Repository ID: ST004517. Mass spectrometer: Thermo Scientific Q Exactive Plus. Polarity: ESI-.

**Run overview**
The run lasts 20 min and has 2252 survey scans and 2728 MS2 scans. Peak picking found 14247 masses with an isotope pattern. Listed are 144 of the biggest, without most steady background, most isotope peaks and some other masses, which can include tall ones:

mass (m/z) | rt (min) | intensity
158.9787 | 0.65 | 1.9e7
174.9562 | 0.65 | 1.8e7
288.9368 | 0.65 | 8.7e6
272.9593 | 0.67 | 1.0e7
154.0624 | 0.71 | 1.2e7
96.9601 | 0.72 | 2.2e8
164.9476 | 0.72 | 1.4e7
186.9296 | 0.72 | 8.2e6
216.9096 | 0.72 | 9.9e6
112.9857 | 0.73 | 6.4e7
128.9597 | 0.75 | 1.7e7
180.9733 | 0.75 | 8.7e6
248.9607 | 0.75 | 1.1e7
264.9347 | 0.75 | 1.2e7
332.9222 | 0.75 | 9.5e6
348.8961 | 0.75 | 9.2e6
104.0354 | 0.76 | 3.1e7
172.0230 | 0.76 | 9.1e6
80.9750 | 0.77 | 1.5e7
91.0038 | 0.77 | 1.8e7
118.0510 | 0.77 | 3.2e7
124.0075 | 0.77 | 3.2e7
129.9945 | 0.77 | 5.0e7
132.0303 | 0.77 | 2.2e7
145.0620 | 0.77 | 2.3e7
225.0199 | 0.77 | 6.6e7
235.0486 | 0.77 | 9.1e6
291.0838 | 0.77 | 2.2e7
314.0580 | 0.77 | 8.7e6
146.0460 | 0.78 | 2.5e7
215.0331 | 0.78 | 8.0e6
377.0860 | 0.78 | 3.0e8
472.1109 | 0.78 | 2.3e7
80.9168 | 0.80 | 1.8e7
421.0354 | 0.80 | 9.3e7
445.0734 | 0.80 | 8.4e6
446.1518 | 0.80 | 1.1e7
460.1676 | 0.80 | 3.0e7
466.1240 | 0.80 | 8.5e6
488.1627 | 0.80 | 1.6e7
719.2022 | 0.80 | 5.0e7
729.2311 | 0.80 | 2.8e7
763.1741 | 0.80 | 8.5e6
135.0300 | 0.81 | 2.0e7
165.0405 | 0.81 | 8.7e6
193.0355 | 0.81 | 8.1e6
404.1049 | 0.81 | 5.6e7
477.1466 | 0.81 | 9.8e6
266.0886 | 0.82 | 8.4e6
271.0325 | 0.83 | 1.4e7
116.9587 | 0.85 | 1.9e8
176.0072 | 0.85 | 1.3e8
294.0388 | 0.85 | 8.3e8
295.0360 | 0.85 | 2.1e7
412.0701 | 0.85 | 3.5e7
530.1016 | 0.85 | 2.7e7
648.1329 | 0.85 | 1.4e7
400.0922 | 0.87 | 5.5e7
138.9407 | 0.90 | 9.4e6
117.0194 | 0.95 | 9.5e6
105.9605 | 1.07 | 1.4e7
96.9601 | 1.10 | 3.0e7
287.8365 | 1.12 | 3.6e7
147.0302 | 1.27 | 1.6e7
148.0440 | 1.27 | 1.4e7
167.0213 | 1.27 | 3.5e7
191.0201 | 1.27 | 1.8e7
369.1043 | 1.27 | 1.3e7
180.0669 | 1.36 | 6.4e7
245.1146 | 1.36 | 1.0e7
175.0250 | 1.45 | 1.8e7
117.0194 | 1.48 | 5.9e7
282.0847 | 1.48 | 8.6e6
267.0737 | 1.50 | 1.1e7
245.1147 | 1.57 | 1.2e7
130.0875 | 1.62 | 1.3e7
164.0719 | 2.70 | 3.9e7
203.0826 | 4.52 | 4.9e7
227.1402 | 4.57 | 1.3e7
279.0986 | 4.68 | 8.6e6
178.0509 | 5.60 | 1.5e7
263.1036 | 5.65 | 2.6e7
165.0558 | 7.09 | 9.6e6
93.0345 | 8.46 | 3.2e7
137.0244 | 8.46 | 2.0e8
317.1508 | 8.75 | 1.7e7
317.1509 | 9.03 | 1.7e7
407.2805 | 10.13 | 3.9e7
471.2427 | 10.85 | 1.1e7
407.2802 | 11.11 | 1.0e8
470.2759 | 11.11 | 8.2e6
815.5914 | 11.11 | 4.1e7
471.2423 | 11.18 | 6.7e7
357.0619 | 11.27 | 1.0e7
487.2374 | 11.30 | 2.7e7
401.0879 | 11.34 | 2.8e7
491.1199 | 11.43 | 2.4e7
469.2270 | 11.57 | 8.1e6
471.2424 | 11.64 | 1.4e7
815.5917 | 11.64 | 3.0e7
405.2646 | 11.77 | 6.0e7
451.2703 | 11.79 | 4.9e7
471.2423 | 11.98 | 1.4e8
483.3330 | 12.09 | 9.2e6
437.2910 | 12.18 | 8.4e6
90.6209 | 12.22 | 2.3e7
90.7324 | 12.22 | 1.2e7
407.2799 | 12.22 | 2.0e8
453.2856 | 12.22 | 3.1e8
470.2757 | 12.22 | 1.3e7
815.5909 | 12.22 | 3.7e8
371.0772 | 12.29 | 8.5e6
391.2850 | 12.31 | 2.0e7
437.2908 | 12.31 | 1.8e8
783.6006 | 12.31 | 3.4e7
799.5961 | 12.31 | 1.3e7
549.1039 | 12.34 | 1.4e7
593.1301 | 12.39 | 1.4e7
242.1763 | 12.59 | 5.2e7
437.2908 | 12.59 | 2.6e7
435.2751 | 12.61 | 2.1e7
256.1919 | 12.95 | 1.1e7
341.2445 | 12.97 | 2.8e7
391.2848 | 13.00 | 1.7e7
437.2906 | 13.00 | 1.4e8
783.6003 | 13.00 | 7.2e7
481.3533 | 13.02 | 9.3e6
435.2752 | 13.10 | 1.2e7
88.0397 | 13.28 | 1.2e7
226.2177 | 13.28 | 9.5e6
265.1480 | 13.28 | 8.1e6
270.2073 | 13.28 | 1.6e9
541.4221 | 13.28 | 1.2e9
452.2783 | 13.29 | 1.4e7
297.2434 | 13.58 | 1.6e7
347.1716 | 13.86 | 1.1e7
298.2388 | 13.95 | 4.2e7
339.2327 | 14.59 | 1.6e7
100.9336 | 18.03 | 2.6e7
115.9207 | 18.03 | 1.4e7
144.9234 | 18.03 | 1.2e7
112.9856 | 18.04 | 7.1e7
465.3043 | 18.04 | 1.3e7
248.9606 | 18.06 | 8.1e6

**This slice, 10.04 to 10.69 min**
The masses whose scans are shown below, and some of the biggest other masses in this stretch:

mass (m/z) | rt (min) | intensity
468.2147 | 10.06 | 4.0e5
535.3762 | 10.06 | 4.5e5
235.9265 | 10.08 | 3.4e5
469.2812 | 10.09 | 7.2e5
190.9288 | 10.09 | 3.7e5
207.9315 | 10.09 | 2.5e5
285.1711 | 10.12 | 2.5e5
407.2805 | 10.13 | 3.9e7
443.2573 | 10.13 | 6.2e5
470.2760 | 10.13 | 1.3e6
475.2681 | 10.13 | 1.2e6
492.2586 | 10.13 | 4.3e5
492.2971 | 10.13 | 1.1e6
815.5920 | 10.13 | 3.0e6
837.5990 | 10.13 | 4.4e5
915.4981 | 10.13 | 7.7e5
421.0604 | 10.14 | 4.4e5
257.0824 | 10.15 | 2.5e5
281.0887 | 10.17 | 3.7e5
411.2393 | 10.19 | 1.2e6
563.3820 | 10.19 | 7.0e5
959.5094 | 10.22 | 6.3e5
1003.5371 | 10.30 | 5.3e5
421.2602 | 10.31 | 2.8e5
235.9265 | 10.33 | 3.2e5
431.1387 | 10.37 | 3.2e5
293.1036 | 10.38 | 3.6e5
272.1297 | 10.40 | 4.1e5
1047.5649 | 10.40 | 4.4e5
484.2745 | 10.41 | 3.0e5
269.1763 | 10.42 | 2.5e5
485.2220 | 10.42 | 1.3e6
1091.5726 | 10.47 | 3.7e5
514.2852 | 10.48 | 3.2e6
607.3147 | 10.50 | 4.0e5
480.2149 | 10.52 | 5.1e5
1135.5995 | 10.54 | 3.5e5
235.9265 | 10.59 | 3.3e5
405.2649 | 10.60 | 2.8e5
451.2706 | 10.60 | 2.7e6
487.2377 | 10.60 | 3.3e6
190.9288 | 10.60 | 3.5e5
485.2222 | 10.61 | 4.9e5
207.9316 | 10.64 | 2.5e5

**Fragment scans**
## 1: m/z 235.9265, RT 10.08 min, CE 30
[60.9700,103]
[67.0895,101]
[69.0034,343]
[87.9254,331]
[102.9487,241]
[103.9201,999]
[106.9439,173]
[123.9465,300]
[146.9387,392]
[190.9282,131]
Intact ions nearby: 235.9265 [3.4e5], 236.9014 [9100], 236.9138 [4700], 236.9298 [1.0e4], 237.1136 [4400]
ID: Reads as inorganic or metal-containing ion. (p = 0.80)

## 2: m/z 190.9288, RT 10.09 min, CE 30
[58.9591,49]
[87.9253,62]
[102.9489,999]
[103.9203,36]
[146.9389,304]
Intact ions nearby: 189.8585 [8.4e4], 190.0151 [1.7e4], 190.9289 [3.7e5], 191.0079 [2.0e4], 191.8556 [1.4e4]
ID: Reads as inorganic or metal-containing ion. (p = 0.80)

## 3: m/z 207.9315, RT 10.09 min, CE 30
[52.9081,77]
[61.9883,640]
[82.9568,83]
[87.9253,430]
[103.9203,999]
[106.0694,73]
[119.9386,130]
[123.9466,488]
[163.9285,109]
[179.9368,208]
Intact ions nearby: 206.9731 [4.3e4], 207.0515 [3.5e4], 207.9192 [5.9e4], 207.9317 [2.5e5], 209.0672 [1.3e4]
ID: Reads as inorganic or metal-containing ion. (p = 0.80)

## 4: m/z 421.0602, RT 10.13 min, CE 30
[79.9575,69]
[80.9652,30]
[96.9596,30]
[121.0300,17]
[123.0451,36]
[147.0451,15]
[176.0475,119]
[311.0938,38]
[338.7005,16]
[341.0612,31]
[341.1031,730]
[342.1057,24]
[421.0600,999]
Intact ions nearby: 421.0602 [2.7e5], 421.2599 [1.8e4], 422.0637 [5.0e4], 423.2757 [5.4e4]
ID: Likely formula C19H18O9S ([M-H]-, ion C19H17O9S-). (p = 0.99).
Fragment ions:
  80.9652 HO3S-
  96.9596 HO4S-
  123.0451 C7H7O2-
  176.0475 C10H8O3-•
  341.1031 C19H17O6- (loss of SO3)
  421.0600 C19H17O9S- (precursor)

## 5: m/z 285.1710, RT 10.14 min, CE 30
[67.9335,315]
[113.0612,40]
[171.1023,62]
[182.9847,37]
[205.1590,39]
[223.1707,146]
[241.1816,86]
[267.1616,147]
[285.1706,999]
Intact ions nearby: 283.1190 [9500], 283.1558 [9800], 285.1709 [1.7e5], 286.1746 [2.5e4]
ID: Tentative composition C15H25O5-.

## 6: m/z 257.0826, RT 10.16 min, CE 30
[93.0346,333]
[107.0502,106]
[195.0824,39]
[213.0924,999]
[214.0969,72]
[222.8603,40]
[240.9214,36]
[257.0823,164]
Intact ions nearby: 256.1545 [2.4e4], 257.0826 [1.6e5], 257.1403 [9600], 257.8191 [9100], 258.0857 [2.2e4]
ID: Likely formula C15H14O4 ([M-H]-, ion C15H13O4-). (p = 1.00).
Ranked candidates for C15H14O4 [M-H]-:
  0.12 Lunularic acid, O=C(O)c1c(O)cccc1CCc1ccc(O)cc1
  0.88 none of these
Fragment ions:
  93.0346 C6H5O-
  107.0502 C7H7O-
  213.0924 C14H13O2- (loss of CO2)
  257.0823 C15H13O4- (precursor)

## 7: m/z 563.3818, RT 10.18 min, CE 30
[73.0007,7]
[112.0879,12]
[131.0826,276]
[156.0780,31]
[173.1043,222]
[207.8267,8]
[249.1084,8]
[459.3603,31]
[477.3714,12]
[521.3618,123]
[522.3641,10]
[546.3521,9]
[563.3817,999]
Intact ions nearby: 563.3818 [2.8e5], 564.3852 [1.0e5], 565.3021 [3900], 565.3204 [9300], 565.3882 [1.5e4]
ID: C30H52N4O6, seen as [M-H]-. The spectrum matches Arg-CA, CC(CCC(=O)NC(CCCN=C(N)N)C(=O)O)C1CCC2C3C(O)CC4CC(O)CCC4(C)C3CC(O)C12C (MSI level 2). Alternative with the same formula: Arg-gMCA (CC(CCC(=O)NC(CCCN=C(N)N)C(=O)O)C1CCC2C3C(O)C(O)C4CC(O)CCC4(C)C3CCC12C).
Fragment ions:
  112.0879 C5H10N3-
  131.0826 C5H11N2O2-
  156.0780 C6H10N3O2-
  173.1043 C6H13N4O2-
  459.3603 C28H47N2O3-
  563.3817 C30H51N4O6- (precursor)

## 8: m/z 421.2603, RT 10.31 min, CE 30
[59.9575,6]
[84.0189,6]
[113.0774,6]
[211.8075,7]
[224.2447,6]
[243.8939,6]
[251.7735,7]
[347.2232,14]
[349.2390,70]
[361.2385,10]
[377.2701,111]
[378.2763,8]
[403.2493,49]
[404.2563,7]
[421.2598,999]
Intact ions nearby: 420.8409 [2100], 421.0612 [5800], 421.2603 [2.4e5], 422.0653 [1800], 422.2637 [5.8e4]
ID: The ion is C24H37O6-. (p = 1.00).
Fragment ions:
  347.2232 C21H31O4- (loss of C3H6O2)
  349.2390 C21H33O4- (loss of C3H4O2)
  361.2385 C22H33O4- (loss of C2H4O2)
  377.2701 C23H37O4- (loss of CO2)
  403.2493 C24H35O5- (loss of H2O)
  421.2598 C24H37O6- (precursor)

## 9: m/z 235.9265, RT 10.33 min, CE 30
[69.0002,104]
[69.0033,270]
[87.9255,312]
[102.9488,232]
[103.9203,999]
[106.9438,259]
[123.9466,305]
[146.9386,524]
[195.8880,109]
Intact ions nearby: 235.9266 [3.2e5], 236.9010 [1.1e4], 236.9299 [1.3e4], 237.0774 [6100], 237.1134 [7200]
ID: Reads as inorganic or metal-containing ion. (p = 0.80)

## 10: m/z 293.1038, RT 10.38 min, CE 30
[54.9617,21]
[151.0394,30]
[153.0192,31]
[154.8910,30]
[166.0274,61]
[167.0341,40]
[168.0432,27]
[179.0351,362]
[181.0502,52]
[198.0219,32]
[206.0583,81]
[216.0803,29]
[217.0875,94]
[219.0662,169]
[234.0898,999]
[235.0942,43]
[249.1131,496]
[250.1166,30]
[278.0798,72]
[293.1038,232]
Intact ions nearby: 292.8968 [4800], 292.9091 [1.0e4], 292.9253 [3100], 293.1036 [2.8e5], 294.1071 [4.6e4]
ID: The ion is C15H17O6-. (p = 0.94).
Fragment ions:
  167.0341 C8H7O4-
  179.0351 C9H7O4-
  181.0502 C9H9O4-
  217.0875 C13H13O3- (loss of C2H4O3)
  219.0662 C12H11O4- (loss of C3H6O2)
  234.0898 C13H14O4-•
  249.1131 C14H17O4- (loss of CO2)
  293.1038 C15H17O6- (precursor)

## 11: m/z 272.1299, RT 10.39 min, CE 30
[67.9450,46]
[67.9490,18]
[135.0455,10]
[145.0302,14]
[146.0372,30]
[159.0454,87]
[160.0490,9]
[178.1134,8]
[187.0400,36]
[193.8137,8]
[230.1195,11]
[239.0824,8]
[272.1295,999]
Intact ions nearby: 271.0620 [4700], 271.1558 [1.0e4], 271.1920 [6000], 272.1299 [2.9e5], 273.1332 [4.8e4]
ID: Likely formula C16H19NO3 ([M-H]-, ion C16H18NO3-). (p = 0.94).
Ranked candidates for C16H19NO3 [M-H]-:
  0.24 O=C(C=CC=Cc1ccc(O)c(O)c1)N1CCCCC1
  0.76 none of these
Fragment ions:
  135.0455 C8H7O2-
  145.0302 C9H5O2-
  146.0372 C9H6O2-•
  159.0454 C10H7O2-
  187.0400 C11H7O3- (loss of C5H11N)
  230.1195 C14H16NO2- (loss of C2H2O)
  272.1295 C16H18NO3- (precursor)

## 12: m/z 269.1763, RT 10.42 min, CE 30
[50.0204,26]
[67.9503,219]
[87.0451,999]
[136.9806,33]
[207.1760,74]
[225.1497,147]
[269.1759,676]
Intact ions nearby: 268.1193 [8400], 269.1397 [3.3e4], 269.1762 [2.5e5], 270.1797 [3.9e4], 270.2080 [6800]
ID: Likely formula C15H26O4 ([M-H]-, ion C15H25O4-). (p = 0.93).
Ranked candidates for C14H24O2 [M+HCOO]-:
  0.15 1,5-Dimethyl-1-vinylhex-4-enyl isobutyrate, C=CC(C)(CCC=C(C)C)OC(=O)C(C)C
  0.85 none of these
Fragment ions:
  87.0451 C4H7O2-
  207.1760 C14H23O- (loss of CH2O3)
  225.1497 C13H21O3- (loss of C2H4O)
  269.1759 C15H25O4- (precursor)

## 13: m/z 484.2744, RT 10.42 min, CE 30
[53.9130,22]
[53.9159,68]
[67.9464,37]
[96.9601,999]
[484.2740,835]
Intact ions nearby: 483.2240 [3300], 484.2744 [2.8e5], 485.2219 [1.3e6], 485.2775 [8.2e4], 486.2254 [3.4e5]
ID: Likely formula C25H43NO6S ([M-H]-, ion C25H42NO6S-). (p = 0.96). Likely class: Steroids and steroid derivatives.
Fragment ions:
  96.9601 HO4S-
  484.2740 C25H42NO6S- (precursor)

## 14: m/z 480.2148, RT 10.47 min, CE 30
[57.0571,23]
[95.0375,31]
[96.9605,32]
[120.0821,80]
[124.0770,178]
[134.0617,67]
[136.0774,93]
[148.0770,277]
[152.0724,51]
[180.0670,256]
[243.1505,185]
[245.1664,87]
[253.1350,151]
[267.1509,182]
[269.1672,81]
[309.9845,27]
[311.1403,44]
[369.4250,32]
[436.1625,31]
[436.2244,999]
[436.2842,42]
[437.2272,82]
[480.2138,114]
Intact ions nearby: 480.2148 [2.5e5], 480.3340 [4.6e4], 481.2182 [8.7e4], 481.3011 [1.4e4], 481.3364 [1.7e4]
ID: Likely formula C26H31N3O6 ([M-H]-, ion C26H30N3O6-). (p = 0.97). Likely class: Tetrapyrroles and derivatives.
Fragment ions:
  120.0821 C8H10N-
  124.0770 C7H10NO-
  134.0617 C8H8NO-
  136.0774 C8H10NO-
  148.0770 C9H10NO-
  152.0724 C8H10NO2-
  180.0670 C9H10NO3-
  243.1505 C15H19N2O-
  245.1664 C15H21N2O-
  253.1350 C16H17N2O-
  267.1509 C17H19N2O-
  311.1403 C18H19N2O3-
  436.2244 C25H30N3O4- (loss of CO2)
  480.2138 C26H30N3O6- (precursor)

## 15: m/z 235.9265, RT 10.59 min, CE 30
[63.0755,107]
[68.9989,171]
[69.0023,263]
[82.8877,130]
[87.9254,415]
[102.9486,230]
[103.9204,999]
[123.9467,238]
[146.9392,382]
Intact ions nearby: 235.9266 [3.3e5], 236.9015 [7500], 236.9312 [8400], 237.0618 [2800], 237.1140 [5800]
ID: Reads as inorganic or metal-containing ion. (p = 0.80)

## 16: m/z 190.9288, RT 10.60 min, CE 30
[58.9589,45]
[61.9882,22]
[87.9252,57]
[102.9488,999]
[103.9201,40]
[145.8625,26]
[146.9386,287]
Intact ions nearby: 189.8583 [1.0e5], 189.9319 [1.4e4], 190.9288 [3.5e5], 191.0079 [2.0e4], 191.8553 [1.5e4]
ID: Reads as inorganic or metal-containing ion. (p = 0.80)

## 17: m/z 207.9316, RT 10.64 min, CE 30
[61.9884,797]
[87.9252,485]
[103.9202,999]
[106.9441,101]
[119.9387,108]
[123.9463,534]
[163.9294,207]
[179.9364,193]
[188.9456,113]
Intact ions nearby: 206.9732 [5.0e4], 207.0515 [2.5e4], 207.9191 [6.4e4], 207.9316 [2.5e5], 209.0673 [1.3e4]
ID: Reads as inorganic or metal-containing ion. (p = 0.80)

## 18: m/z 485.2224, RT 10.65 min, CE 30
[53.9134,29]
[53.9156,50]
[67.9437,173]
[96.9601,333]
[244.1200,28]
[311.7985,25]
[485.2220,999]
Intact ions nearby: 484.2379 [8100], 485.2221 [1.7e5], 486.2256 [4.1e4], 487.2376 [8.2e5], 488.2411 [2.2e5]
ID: Likely formula C24H38O8S ([M-H]-, ion C24H37O8S-). (p = 0.76). Likely class: Steroids and steroid derivatives. This scan alone may not settle the call.
Ranked candidates for C24H38O8S [M-H]-:
  0.16 CC(CCC(=O)O)C1CCC2C3C(OS(=O)(=O)O)CC4CC(=O)CCC4(C)C3CC(O)C12C
  0.03 CC(CCC(=O)O)C1CCC2C3C(O)CC4CC(OS(=O)(=O)O)CCC4(C)C3CC(=O)C12C (in silico)
  0.81 none of these
Fragment ions:
  96.9601 HO4S-
  485.2220 C24H37O8S- (precursor)

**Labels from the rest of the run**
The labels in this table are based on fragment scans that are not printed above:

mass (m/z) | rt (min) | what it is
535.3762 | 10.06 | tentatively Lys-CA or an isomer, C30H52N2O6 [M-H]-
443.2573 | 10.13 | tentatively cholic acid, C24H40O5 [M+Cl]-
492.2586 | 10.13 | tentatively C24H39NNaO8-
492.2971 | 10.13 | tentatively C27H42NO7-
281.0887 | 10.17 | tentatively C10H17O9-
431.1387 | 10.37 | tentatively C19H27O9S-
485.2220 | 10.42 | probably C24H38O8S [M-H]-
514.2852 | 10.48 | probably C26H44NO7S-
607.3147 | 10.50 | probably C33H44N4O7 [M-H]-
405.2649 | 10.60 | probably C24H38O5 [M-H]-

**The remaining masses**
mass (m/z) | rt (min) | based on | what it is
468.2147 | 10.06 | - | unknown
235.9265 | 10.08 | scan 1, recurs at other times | probably an inorganic or metal-containing ion (perhaps background, or a peak's tail)
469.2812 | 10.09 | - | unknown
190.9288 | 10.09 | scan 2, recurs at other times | probably an inorganic or metal-containing ion (perhaps background, or a peak's tail)
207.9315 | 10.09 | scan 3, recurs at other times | probably an inorganic or metal-containing ion (perhaps background, or a peak's tail)
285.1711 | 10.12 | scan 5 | tentatively C15H25O5-
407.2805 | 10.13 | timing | probably [M-H]- of the molecule that gives 443.2573 (tentatively cholic acid)
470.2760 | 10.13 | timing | probably [M+NO3]- of the molecule that gives 443.2573 (tentatively cholic acid)
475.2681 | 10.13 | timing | probably [M-H+HCOONa]- of the molecule that gives 443.2573 (tentatively cholic acid)
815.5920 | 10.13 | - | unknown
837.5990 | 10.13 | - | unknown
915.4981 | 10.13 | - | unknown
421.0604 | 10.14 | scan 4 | probably C19H18O9S [M-H]-
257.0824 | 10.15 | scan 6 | probably C15H14O4 [M-H]-
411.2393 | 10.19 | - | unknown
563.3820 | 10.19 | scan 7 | putatively Arg-CA or an isomer, C30H52N4O6 [M-H]-
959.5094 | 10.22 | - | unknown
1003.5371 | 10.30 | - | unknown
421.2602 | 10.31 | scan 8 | C24H37O6-
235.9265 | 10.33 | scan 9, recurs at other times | probably an inorganic or metal-containing ion (perhaps background, or a peak's tail)
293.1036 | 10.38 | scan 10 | C15H17O6-
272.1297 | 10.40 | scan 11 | probably C16H19NO3 [M-H]-
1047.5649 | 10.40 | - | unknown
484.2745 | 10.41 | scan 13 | probably C25H43NO6S [M-H]-
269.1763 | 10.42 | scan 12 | probably C15H26O4 [M-H]-
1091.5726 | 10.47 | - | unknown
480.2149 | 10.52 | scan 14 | probably C26H31N3O6 [M-H]-
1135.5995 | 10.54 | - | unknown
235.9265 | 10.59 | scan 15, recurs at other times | probably an inorganic or metal-containing ion (perhaps background, or a peak's tail)
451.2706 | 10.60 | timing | probably [M+HCOO]- of the molecule that gives 405.2649 (C24H38O5)
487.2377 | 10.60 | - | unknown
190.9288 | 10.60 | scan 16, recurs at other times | probably an inorganic or metal-containing ion (perhaps background, or a peak's tail)
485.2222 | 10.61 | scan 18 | probably C24H38O8S [M-H]-
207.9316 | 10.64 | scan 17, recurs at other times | probably an inorganic or metal-containing ion (perhaps background, or a peak's tail)

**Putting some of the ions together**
- At 10.13 min, 4 masses probably come from one molecule, tentatively cholic acid (C24H40O5): 443.2573 [M+Cl]-, 407.2805 [M-H]-, 470.2760 [M+NO3]- and 475.2681 [M-H+HCOONa]-.
- At 10.60 min, 2 masses probably come from one molecule, C24H38O5: 405.2649 [M-H]- and 451.2706 [M+HCOO]-.